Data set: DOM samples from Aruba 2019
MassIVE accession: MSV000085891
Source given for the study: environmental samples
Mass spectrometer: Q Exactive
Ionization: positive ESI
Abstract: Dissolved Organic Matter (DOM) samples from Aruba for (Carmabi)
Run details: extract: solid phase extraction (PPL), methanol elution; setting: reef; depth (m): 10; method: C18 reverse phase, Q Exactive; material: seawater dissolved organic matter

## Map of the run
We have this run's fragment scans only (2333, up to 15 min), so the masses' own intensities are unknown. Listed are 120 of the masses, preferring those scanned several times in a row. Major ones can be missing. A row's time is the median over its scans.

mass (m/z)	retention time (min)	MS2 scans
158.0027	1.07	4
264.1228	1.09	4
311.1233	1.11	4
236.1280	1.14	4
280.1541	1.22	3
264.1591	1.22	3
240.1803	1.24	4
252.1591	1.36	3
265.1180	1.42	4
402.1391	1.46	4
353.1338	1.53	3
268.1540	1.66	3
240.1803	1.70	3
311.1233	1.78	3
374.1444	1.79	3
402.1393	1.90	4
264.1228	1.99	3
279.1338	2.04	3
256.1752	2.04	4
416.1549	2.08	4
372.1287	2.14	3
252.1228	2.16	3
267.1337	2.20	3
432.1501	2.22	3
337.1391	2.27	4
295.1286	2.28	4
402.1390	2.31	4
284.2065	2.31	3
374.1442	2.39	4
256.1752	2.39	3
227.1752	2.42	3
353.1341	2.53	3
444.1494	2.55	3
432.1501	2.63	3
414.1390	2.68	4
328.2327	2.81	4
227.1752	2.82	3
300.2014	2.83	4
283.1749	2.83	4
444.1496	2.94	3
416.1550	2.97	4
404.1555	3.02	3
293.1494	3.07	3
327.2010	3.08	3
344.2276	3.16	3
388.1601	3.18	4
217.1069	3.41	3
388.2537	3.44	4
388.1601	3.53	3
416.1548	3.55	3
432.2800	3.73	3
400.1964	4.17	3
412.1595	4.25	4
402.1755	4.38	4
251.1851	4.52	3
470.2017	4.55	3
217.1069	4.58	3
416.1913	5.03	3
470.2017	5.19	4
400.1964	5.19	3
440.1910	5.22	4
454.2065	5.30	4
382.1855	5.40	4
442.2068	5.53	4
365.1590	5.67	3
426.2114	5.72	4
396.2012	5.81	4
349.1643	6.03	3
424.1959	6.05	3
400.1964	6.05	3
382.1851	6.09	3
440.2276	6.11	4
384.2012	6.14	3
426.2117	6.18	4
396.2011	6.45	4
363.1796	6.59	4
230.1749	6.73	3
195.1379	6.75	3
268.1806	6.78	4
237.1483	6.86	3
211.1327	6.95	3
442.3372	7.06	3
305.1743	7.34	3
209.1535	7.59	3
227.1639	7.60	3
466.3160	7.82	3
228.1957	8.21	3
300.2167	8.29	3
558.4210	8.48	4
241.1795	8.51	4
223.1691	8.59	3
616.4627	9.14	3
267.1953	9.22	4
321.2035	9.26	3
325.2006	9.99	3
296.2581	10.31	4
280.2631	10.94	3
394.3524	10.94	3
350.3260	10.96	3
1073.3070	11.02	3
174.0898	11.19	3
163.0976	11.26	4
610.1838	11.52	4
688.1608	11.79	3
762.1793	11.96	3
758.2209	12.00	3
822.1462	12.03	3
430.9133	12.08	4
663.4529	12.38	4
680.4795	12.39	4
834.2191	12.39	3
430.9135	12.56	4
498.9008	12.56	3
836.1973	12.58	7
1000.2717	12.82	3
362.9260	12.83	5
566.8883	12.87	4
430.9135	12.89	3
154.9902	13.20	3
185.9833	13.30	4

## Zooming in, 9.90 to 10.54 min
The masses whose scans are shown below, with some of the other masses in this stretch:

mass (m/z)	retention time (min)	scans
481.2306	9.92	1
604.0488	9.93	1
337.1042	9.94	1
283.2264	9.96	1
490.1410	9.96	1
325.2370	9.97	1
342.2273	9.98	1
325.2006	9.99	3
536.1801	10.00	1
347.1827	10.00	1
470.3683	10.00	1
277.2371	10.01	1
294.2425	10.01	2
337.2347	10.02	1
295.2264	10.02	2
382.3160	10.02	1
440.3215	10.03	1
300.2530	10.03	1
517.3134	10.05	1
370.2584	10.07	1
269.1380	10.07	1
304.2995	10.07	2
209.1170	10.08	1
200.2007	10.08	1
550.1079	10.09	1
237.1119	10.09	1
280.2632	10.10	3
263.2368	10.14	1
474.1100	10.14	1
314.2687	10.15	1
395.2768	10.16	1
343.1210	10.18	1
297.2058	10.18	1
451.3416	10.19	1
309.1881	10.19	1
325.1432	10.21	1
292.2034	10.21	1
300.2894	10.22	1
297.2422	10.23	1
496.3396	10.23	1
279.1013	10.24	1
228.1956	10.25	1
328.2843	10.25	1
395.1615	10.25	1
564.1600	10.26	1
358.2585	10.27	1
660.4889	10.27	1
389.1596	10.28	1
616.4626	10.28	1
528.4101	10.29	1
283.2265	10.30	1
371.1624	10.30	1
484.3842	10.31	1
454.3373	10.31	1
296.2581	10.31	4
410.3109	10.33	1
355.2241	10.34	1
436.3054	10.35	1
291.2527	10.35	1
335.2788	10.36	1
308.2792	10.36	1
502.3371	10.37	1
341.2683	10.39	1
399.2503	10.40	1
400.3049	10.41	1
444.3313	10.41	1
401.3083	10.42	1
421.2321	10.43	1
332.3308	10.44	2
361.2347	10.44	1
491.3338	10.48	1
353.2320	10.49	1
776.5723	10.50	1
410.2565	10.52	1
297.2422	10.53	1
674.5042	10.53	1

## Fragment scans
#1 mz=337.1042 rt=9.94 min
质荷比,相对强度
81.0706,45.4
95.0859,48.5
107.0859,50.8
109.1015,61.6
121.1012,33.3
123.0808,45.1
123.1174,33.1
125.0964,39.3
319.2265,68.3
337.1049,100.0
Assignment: Ion formula probably C18H18NaO5+.
Annotated peaks: 337.1049 = precursor; 125.0964 = C8H13O+; 123.0808 = C8H11O+; 121.1012 = C9H13+; 109.1015 = C8H13+; 107.0859 = C8H11+; 95.0859 = C7H11+; 81.0706 = C6H9+

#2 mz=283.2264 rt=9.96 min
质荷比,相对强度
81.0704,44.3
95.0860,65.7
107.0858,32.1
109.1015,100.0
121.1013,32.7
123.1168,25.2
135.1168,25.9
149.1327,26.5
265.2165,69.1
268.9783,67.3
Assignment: Composition C17H31O3+; not identified further.
Annotated peaks: 265.2165 = C17H29O2+ (H2O lost); 149.1327 = C11H17+; 135.1168 = C10H15+; 123.1168 = C9H15+; 121.1013 = C9H13+; 109.1015 = C8H13+; 107.0858 = C8H11+; 95.0860 = C7H11+; 81.0704 = C6H9+

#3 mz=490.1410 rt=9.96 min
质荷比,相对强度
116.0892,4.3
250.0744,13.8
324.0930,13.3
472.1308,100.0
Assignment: C19H21FN9O4S+ fits the precursor's mass; [M+H]+ of C19H20FN9O4S. Structure not assigned.
Annotated peaks: 472.1308 = C19H19FN9O3S+ (H2O lost); 324.0930 = C13H15FN5O2S+; 250.0744 = C10H9FN5O2+

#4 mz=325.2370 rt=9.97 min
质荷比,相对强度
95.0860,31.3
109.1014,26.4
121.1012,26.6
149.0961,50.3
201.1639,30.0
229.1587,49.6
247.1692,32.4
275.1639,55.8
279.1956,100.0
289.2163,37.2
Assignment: Ion C19H33O4+, likely [M+H]+ of C19H32O4; structure open.
Annotated peaks: 289.2163 = C19H29O2+ (2 H2O lost); 279.1956 = C17H27O3+ (C2H6O lost); 247.1692 = C16H23O2+; 229.1587 = C16H21O+; 149.0961 = C10H13O+; 121.1012 = C9H13+; 109.1014 = C8H13+; 95.0860 = C7H11+

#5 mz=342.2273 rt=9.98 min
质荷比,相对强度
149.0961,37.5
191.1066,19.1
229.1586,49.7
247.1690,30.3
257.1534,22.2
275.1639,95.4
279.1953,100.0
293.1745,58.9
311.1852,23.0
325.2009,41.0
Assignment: Composition C18H32NO5+; not identified further.
Annotated peaks: 325.2009 = C18H29O5+ (NH3 lost); 311.1852 = C17H27O5+ (CH5N lost); 293.1745 = C17H25O4+; 279.1953 = C17H27O3+ (CH5NO2 lost); 275.1639 = C17H23O3+; 257.1534 = C17H21O2+; 247.1690 = C16H23O2+; 229.1586 = C16H21O+; 149.0961 = C10H13O+

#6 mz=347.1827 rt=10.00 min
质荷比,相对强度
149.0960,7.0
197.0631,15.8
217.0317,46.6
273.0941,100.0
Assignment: Composition C18H28NaO5+; not identified further. This ion alone may not settle the call. Much of the strong signal is not assigned to this ion.

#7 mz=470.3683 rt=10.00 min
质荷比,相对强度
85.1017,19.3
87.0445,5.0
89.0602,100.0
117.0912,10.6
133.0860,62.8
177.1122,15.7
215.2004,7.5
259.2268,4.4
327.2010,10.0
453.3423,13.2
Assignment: [M+NH4]+ of C23H48O8; best candidate, uncertain: CCCCCCCCCOCCOCCOCCOCCOCCOCCOCCO.
Annotated peaks: 453.3423 = C23H49O8+ (NH3 lost); 215.2004 = C13H27O2+; 177.1122 = C8H17O4+; 133.0860 = C6H13O3+; 117.0912 = C6H13O2+; 89.0602 = C4H9O2+; 87.0445 = C4H7O2+; 85.1017 = C6H13+
Structure candidates for C23H48O8 [M+NH4]+, most likely first: CCCCCCCCCOCCOCCOCCOCCOCCOCCOCCO (62%); not listed (38%)

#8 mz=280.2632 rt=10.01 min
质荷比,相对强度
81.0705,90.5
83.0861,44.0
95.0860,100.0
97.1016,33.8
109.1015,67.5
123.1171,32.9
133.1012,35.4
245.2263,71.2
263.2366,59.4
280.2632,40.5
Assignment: Composition C18H34NO+; not identified further. Likely class: Fatty Acyls.
Annotated peaks: 280.2632 = precursor; 263.2366 = C18H31O+ (NH3 lost); 245.2263 = C18H29+ (H2O + NH3 lost); 133.1012 = C10H13+; 123.1171 = C9H15+; 109.1015 = C8H13+; 97.1016 = C7H13+; 95.0860 = C7H11+; 83.0861 = C6H11+; 81.0705 = C6H9+

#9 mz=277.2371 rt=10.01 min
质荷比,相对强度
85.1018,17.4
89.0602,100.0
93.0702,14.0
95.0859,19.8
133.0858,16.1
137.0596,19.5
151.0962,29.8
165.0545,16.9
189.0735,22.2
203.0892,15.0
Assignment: Ion C15H33O4+, likely [M+H]+ of C15H32O4; structure open.
Annotated peaks: 151.0962 = C6H15O4+; 95.0859 = C7H11+; 93.0702 = C7H9+; 85.1018 = C6H13+
Structure candidates for C15H32O4 [M+H]+, most likely first: 2-[2-(2-nonoxyethoxy)ethoxy]ethanol, CCCCCCCCCOCCOCCOCCO (16%); not listed (84%)

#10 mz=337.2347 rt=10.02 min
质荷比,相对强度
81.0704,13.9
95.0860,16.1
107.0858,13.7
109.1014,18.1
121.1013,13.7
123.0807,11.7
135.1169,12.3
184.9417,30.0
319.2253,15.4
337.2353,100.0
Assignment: Ion formula probably C18H34NaO4+. This ion alone may not settle the call.
Annotated peaks: 337.2353 = precursor; 319.2253 = C18H32NaO3+ (H2O lost); 135.1169 = C10H15+; 123.0807 = C8H11O+; 121.1013 = C9H13+; 109.1014 = C8H13+; 107.0858 = C8H11+; 95.0860 = C7H11+; 81.0704 = C6H9+

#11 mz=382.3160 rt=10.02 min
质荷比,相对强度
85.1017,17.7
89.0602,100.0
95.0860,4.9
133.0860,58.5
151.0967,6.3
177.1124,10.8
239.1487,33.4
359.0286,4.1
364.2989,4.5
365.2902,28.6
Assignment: Ion C19H44NO6+, likely [M+NH4]+ of C19H40O6; structure open.
Annotated peaks: 365.2902 = C19H41O6+ (NH3 lost); 239.1487 = C10H23O6+; 177.1124 = C8H17O4+; 151.0967 = C6H15O4+; 133.0860 = C6H13O3+; 95.0860 = C7H11+; 89.0602 = C4H9O2+; 85.1017 = C6H13+

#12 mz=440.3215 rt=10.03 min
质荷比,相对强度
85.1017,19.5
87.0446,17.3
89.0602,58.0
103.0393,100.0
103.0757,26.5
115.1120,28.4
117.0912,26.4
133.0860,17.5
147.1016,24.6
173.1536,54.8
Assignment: Ion C21H46NO8+, likely [M+NH4]+ of C21H42O8; structure open. Likely class: Carboxylic acids and derivatives.
Annotated peaks: 173.1536 = C10H21O2+; 147.1016 = C7H15O3+; 133.0860 = C6H13O3+; 117.0912 = C6H13O2+; 115.1120 = C7H15O+; 103.0757 = C5H11O2+; 103.0393 = C4H7O3+; 89.0602 = C4H9O2+; 87.0446 = C4H7O2+; 85.1017 = C6H13+
Structure candidates for C21H42O8 [M+NH4]+, most likely first: CCCCCCCCCOCCOCCOCCOCCOCCOCC(=O)O (43%); not listed (57%)

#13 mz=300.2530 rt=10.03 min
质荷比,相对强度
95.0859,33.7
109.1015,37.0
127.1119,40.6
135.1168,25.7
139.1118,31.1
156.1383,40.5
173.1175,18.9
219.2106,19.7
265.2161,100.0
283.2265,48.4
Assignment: Composition C17H34NO3+; not identified further.
Annotated peaks: 283.2265 = C17H31O3+ (NH3 lost); 265.2161 = C17H29O2+ (H2O + NH3 lost); 219.2106 = C16H27+; 173.1175 = C9H17O3+; 156.1383 = C9H18NO+; 139.1118 = C9H15O+; 135.1168 = C10H15+; 127.1119 = C8H15O+; 109.1015 = C8H13+; 95.0859 = C7H11+

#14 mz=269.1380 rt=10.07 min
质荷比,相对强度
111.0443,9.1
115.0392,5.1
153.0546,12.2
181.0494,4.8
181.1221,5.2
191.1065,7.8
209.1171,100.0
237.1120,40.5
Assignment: Composition C14H21O5+; not identified further.
Annotated peaks: 237.1120 = C13H17O4+ (CH4O lost); 209.1171 = C12H17O3+ (C2H4O2 lost); 191.1065 = C12H15O2+ (C2H6O3 lost); 181.1221 = C11H17O2+ (C3H4O3 lost); 181.0494 = C9H9O4+ (C5H12O lost); 153.0546 = C8H9O3+; 115.0392 = C5H7O3+; 111.0443 = C6H7O2+

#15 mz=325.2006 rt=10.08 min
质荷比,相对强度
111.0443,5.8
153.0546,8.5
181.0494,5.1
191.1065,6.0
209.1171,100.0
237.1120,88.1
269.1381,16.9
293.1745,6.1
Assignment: Ion formula probably C18H29O5+.
Annotated peaks: 293.1745 = C17H25O4+ (CH4O lost); 269.1381 = C14H21O5+ (C4H8 lost); 237.1120 = C13H17O4+ (C5H12O lost); 209.1171 = C12H17O3+; 191.1065 = C12H15O2+; 181.0494 = C9H9O4+; 153.0546 = C8H9O3+; 111.0443 = C6H7O2+

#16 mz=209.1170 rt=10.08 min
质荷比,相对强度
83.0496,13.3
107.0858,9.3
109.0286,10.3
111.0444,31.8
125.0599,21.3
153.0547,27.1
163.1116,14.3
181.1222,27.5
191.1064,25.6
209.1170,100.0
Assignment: Composition C12H17O3+; not identified further.
Annotated peaks: 209.1170 = precursor; 191.1064 = C12H15O2+ (H2O lost); 181.1222 = C11H17O2+ (CO lost); 163.1116 = C11H15O+ (CH2O2 lost); 153.0547 = C8H9O3+ (C4H8 lost); 125.0599 = C7H9O2+ (C5H8O lost); 111.0444 = C6H7O2+ (C6H10O lost); 109.0286 = C6H5O2+; 107.0858 = C8H11+; 83.0496 = C5H7O+

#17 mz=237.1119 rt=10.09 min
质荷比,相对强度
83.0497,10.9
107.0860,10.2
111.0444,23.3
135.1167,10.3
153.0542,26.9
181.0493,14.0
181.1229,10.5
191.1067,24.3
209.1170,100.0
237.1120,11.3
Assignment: Composition C13H17O4+; not identified further.
Annotated peaks: 237.1120 = precursor; 209.1170 = C12H17O3+ (CO lost); 191.1067 = C12H15O2+ (CH2O2 lost); 181.1229 = C11H17O2+ (C2O2 lost); 181.0493 = C9H9O4+ (C4H8 lost); 153.0542 = C8H9O3+ (C5H8O lost); 135.1167 = C10H15+; 111.0444 = C6H7O2+; 107.0860 = C8H11+; 83.0497 = C5H7O+

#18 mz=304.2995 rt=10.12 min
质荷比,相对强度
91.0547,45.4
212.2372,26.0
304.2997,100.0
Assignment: Composition C21H38N+; not identified further. Likely class: Benzene and substituted derivatives.
Annotated peaks: 304.2997 = precursor; 212.2372 = C14H30N+ (C7H8 lost); 91.0547 = C7H7+

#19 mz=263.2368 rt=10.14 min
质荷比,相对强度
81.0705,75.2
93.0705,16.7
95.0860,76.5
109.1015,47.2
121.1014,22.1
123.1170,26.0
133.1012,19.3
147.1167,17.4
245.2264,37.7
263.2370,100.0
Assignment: Composition C18H31O+; not identified further.
Annotated peaks: 263.2370 = precursor; 245.2264 = C18H29+ (H2O lost); 147.1167 = C11H15+; 133.1012 = C10H13+; 123.1170 = C9H15+; 121.1014 = C9H13+; 109.1015 = C8H13+; 95.0860 = C7H11+; 93.0705 = C7H9+; 81.0705 = C6H9+

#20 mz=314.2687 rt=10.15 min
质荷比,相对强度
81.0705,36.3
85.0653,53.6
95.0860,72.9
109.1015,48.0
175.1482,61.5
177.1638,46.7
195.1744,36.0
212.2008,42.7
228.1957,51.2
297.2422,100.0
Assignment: Composition C18H36NO3+; not identified further.
Annotated peaks: 297.2422 = C18H33O3+ (NH3 lost); 228.1957 = C13H26NO2+ (C5H10O lost); 212.2008 = C13H26NO+; 195.1744 = C13H23O+; 109.1015 = C8H13+; 95.0860 = C7H11+; 85.0653 = C5H9O+; 81.0705 = C6H9+

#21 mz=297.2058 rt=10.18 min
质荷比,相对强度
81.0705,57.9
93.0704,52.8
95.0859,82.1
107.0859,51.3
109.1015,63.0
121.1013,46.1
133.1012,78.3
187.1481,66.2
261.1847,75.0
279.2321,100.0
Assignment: Composition C17H29O4+; not identified further.
Annotated peaks: 261.1847 = C17H25O2+ (2 H2O lost); 187.1481 = C14H19+; 133.1012 = C10H13+; 121.1013 = C9H13+; 109.1015 = C8H13+; 107.0859 = C8H11+; 95.0859 = C7H11+; 93.0704 = C7H9+; 81.0705 = C6H9+

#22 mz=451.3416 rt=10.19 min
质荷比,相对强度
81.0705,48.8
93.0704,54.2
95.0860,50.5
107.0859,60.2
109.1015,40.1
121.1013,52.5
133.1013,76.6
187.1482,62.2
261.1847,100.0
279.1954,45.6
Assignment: Composition C27H47O5+; not identified further.
Annotated peaks: 279.1954 = C17H27O3+; 261.1847 = C17H25O2+; 187.1482 = C14H19+; 133.1013 = C10H13+; 121.1013 = C9H13+; 109.1015 = C8H13+; 107.0859 = C8H11+; 95.0860 = C7H11+; 93.0704 = C7H9+; 81.0705 = C6H9+

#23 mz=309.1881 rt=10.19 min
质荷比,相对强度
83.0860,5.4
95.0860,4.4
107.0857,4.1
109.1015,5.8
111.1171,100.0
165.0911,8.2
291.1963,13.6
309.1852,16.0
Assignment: Ion formula probably C18H29O2S+. This ion alone may not settle the call.
Annotated peaks: 309.1852 = precursor; 165.0911 = C10H13O2+; 111.1171 = C8H15+; 109.1015 = C8H13+; 107.0857 = C8H11+; 95.0860 = C7H11+; 83.0860 = C6H11+

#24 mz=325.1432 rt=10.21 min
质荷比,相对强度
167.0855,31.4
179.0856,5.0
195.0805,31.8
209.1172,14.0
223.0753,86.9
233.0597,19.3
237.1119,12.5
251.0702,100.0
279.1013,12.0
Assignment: Composition C20H21O4+; not identified further.
Annotated peaks: 279.1013 = C18H15O3+ (C2H6O lost); 251.0702 = C16H11O3+ (C4H10O lost); 237.1119 = C13H17O4+ (C7H4 lost); 223.0753 = C15H11O2+; 209.1172 = C12H17O3+; 195.0805 = C14H11O+; 179.0856 = C14H11+; 167.0855 = C13H11+

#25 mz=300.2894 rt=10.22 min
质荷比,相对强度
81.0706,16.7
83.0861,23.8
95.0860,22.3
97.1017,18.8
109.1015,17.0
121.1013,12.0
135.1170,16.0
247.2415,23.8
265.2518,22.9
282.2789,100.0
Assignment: Composition C18H38NO2+; not identified further.
Annotated peaks: 282.2789 = C18H36NO+ (H2O lost); 247.2415 = C18H31+ (2 H2O + NH3 lost); 135.1170 = C10H15+; 121.1013 = C9H13+; 109.1015 = C8H13+; 97.1017 = C7H13+; 95.0860 = C7H11+; 83.0861 = C6H11+; 81.0706 = C6H9+

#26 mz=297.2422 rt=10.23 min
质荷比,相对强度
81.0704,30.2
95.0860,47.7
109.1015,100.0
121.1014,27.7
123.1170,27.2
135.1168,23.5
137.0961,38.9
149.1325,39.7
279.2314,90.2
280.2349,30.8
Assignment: Composition C18H33O3+; not identified further.
Annotated peaks: 149.1325 = C11H17+; 137.0961 = C9H13O+; 135.1168 = C10H15+; 123.1170 = C9H15+; 121.1014 = C9H13+; 109.1015 = C8H13+; 95.0860 = C7H11+; 81.0704 = C6H9+

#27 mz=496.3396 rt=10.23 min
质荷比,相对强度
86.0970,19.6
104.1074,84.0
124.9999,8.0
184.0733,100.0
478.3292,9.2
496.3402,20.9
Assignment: lysophosphatidylcholine; LPC 16:0; C24H50NO7P; [M+H]+.
Annotated peaks: 496.3402 = precursor; 478.3292 = C24H49NO6P+ (H2O lost); 184.0733 = C5H15NO4P+; 124.9999 = C2H6O4P+; 104.1074 = C5H14NO+; 86.0970 = C5H12N+

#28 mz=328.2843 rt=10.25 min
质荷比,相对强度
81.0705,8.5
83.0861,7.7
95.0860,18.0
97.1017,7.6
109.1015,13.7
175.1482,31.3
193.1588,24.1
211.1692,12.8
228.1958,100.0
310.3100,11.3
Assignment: Composition C19H38NO3+; not identified further. A better scan would help confirm this.
Annotated peaks: 228.1958 = C13H26NO2+; 211.1692 = C13H23O2+; 175.1482 = C13H19+; 109.1015 = C8H13+; 97.1017 = C7H13+; 95.0860 = C7H11+; 83.0861 = C6H11+; 81.0705 = C6H9+

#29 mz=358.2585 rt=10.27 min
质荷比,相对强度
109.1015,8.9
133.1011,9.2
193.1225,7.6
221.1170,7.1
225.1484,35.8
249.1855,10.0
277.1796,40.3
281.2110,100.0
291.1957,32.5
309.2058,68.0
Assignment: Composition C19H36NO5+; not identified further.
Annotated peaks: 309.2058 = C18H29O4+; 291.1957 = C18H27O3+; 281.2110 = C17H29O3+ (C2H7NO2 lost); 277.1796 = C17H25O3+; 249.1855 = C16H25O2+; 225.1484 = C13H21O3+; 193.1225 = C12H17O2+; 133.1011 = C10H13+; 109.1015 = C8H13+

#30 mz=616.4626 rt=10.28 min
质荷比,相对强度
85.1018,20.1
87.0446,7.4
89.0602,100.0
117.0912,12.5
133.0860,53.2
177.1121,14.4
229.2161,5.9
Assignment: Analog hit: Polidocanol | CCCCCCCCCCCCOCCOCCOCCOCCOCCOCCOCCOCCOCCO | [M+NH4]+ | delta +15.9949 | +O. (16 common, 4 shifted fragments) So [M+NH4]+ of C30H62O11. Likely change: an extra oxygen (hydroxylated or oxidized form). The formula is firmer than the structure.
Annotated peaks: 229.2161 = C14H29O2+; 177.1121 = C8H17O4+; 133.0860 = C6H13O3+; 117.0912 = C6H13O2+; 89.0602 = C4H9O2+; 87.0446 = C4H7O2+; 85.1018 = C6H13+

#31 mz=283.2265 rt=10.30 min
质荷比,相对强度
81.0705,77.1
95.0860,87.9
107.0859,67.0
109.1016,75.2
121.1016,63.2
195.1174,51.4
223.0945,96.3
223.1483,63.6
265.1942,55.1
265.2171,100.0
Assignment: Composition C17H31O3+; not identified further.
Annotated peaks: 265.2171 = C17H29O2+ (H2O lost); 121.1016 = C9H13+; 109.1016 = C8H13+; 107.0859 = C8H11+; 95.0860 = C7H11+; 81.0705 = C6H9+

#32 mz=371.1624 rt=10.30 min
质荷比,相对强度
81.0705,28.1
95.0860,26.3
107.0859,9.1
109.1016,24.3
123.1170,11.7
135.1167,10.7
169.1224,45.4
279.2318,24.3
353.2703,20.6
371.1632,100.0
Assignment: Small ions: 169.1224 C10H17O2+, 135.1167 C10H15+, 123.1170 C9H15+, 109.1016 C8H13+, 107.0859 C8H11+, 95.0860 C7H11+.

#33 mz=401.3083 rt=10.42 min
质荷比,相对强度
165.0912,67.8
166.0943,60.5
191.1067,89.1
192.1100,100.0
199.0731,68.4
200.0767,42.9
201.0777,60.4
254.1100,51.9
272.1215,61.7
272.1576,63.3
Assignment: Composition C22H42NO5+; not identified further. What was isolated is the M+1 isotope of that ion.

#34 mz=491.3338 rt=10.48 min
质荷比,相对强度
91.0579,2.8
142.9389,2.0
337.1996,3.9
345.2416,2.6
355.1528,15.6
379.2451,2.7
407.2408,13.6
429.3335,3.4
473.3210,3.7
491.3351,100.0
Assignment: Ion formula probably C27H48NaO6+.
Annotated peaks: 491.3351 = precursor; 429.3335 = C26H46NaO3+ (CH2O3 lost); 407.2408 = C21H36NaO6+ (C6H12 lost); 379.2451 = C20H36NaO5+; 345.2416 = C20H34NaO3+; 337.1996 = C17H30NaO5+

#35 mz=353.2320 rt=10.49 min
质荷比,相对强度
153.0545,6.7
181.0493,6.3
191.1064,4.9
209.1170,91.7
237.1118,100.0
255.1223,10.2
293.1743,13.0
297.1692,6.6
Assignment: Ion C20H33O5+, likely [M+H]+ of C20H32O5; structure open.
Annotated peaks: 293.1743 = C17H25O4+ (C3H8O lost); 255.1223 = C13H19O5+ (C7H14 lost); 237.1118 = C13H17O4+; 209.1170 = C12H17O3+; 191.1064 = C12H15O2+; 181.0493 = C9H9O4+; 153.0545 = C8H9O3+

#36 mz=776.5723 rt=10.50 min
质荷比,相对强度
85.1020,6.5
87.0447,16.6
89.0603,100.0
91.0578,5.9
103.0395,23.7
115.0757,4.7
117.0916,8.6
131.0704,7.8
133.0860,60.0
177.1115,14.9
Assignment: Ion formula probably C38H82NO14+.
Annotated peaks: 133.0860 = C6H13O3+; 131.0704 = C6H11O3+; 117.0916 = C6H13O2+; 115.0757 = C6H11O2+; 103.0395 = C4H7O3+; 89.0603 = C4H9O2+; 87.0447 = C4H7O2+; 85.1020 = C6H13+
Structure candidates for C38H78O14 [M+NH4]+, most likely first: CCCCCCCCCCCCOCCOCCOCCOCCOCCOCCOCCOCCOCCOCCOCCOCCOCCO (42%); not listed (58%)

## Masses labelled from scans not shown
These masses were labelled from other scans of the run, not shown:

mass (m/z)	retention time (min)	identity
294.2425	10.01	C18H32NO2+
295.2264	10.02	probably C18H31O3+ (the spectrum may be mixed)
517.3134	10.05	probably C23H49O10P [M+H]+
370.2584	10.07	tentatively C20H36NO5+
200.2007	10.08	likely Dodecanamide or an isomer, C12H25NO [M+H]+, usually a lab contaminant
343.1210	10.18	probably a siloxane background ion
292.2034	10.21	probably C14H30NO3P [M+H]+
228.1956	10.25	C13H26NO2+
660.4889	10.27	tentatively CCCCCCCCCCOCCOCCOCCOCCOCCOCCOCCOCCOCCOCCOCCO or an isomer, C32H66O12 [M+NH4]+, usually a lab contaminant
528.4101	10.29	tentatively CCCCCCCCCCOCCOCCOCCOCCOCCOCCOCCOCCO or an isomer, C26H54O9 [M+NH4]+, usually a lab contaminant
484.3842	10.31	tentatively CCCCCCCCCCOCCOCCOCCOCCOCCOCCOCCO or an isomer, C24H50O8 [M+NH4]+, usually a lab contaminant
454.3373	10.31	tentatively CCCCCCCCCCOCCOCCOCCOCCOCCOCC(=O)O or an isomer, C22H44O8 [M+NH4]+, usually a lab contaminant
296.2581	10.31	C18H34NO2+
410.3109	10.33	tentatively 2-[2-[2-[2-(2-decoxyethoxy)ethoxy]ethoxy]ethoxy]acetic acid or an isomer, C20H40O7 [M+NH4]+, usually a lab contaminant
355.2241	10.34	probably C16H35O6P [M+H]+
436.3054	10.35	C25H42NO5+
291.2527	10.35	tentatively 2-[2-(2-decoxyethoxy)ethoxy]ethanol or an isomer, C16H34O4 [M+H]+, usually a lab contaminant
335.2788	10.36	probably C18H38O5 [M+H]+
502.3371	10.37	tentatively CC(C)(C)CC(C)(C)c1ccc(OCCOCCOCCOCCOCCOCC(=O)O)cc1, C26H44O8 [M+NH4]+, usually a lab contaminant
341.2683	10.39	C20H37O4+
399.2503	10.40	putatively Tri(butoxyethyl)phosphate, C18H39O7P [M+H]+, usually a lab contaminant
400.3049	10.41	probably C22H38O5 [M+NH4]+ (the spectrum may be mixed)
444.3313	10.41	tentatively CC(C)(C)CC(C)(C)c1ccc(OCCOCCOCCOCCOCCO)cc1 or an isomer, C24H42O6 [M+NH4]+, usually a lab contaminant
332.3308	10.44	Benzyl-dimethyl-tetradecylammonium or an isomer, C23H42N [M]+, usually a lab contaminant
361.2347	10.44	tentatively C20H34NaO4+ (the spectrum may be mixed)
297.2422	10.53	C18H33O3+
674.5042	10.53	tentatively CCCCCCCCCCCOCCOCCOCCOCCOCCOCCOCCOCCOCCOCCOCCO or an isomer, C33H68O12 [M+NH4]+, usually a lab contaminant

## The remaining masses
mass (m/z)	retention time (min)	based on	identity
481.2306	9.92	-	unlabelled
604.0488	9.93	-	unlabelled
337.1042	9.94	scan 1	tentatively C18H18NaO5+
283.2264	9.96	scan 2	C17H31O3+
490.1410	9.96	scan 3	probably C19H20FN9O4S [M+H]+
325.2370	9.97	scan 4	probably C19H32O4 [M+H]+
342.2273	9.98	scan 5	C18H32NO5+
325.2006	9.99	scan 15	tentatively C18H29O5+
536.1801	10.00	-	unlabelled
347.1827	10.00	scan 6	probably C18H28NaO5+ (the spectrum may be mixed)
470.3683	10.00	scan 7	tentatively CCCCCCCCCOCCOCCOCCOCCOCCOCCOCCO, C23H48O8 [M+NH4]+, usually a lab contaminant
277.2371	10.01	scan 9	probably C15H32O4 [M+H]+
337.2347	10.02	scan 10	tentatively C18H34NaO4+
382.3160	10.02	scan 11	probably C19H40O6 [M+NH4]+
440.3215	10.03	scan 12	probably C21H42O8 [M+NH4]+
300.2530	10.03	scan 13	C17H34NO3+
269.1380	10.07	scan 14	C14H21O5+
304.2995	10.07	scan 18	C21H38N+
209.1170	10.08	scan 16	C12H17O3+
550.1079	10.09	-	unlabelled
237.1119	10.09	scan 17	C13H17O4+
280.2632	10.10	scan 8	C18H34NO+
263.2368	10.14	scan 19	C18H31O+
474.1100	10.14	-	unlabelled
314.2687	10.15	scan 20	C18H36NO3+
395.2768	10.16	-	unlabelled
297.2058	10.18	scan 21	C17H29O4+
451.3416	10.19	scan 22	C27H47O5+
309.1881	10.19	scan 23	tentatively C18H29O2S+
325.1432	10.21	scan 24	C20H21O4+
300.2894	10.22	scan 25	C18H38NO2+
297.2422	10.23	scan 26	C18H33O3+
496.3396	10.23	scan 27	LPC 16:0, C24H50NO7P [M+H]+
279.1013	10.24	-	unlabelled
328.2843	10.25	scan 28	probably C19H38NO3+
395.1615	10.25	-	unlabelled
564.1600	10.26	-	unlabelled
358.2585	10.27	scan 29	C19H36NO5+
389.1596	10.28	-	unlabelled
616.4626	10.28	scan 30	probably C30H62O11 [M+NH4]+
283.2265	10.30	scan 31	C17H31O3+
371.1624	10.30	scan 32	unlabelled
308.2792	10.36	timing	probably [M+NH4]+ of the molecule that gives 291.2527 (tentatively 2-[2-(2-decoxyethoxy)ethoxy]ethanol or an isomer), usually a lab contaminant
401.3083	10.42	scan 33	perhaps an isotope peak of C22H42NO5+
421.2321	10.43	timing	probably [M+Na]+ of the molecule that gives 399.2503 (putatively Tri(butoxyethyl)phosphate), usually a lab contaminant
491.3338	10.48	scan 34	tentatively C27H48NaO6+
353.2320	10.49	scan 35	probably C20H32O5 [M+H]+
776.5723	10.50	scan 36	tentatively C38H82NO14+
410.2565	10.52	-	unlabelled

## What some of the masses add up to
- At 10.35 min, 2 masses probably come from one molecule, tentatively 2-[2-(2-decoxyethoxy)ethoxy]ethanol or an isomer (C16H34O4), usually a lab contaminant: 291.2527 [M+H]+ and 308.2792 [M+NH4]+.
- At 10.40 min, 2 masses probably come from one molecule, putatively Tri(butoxyethyl)phosphate (C18H39O7P), usually a lab contaminant: 399.2503 [M+H]+ and 421.2321 [M+Na]+.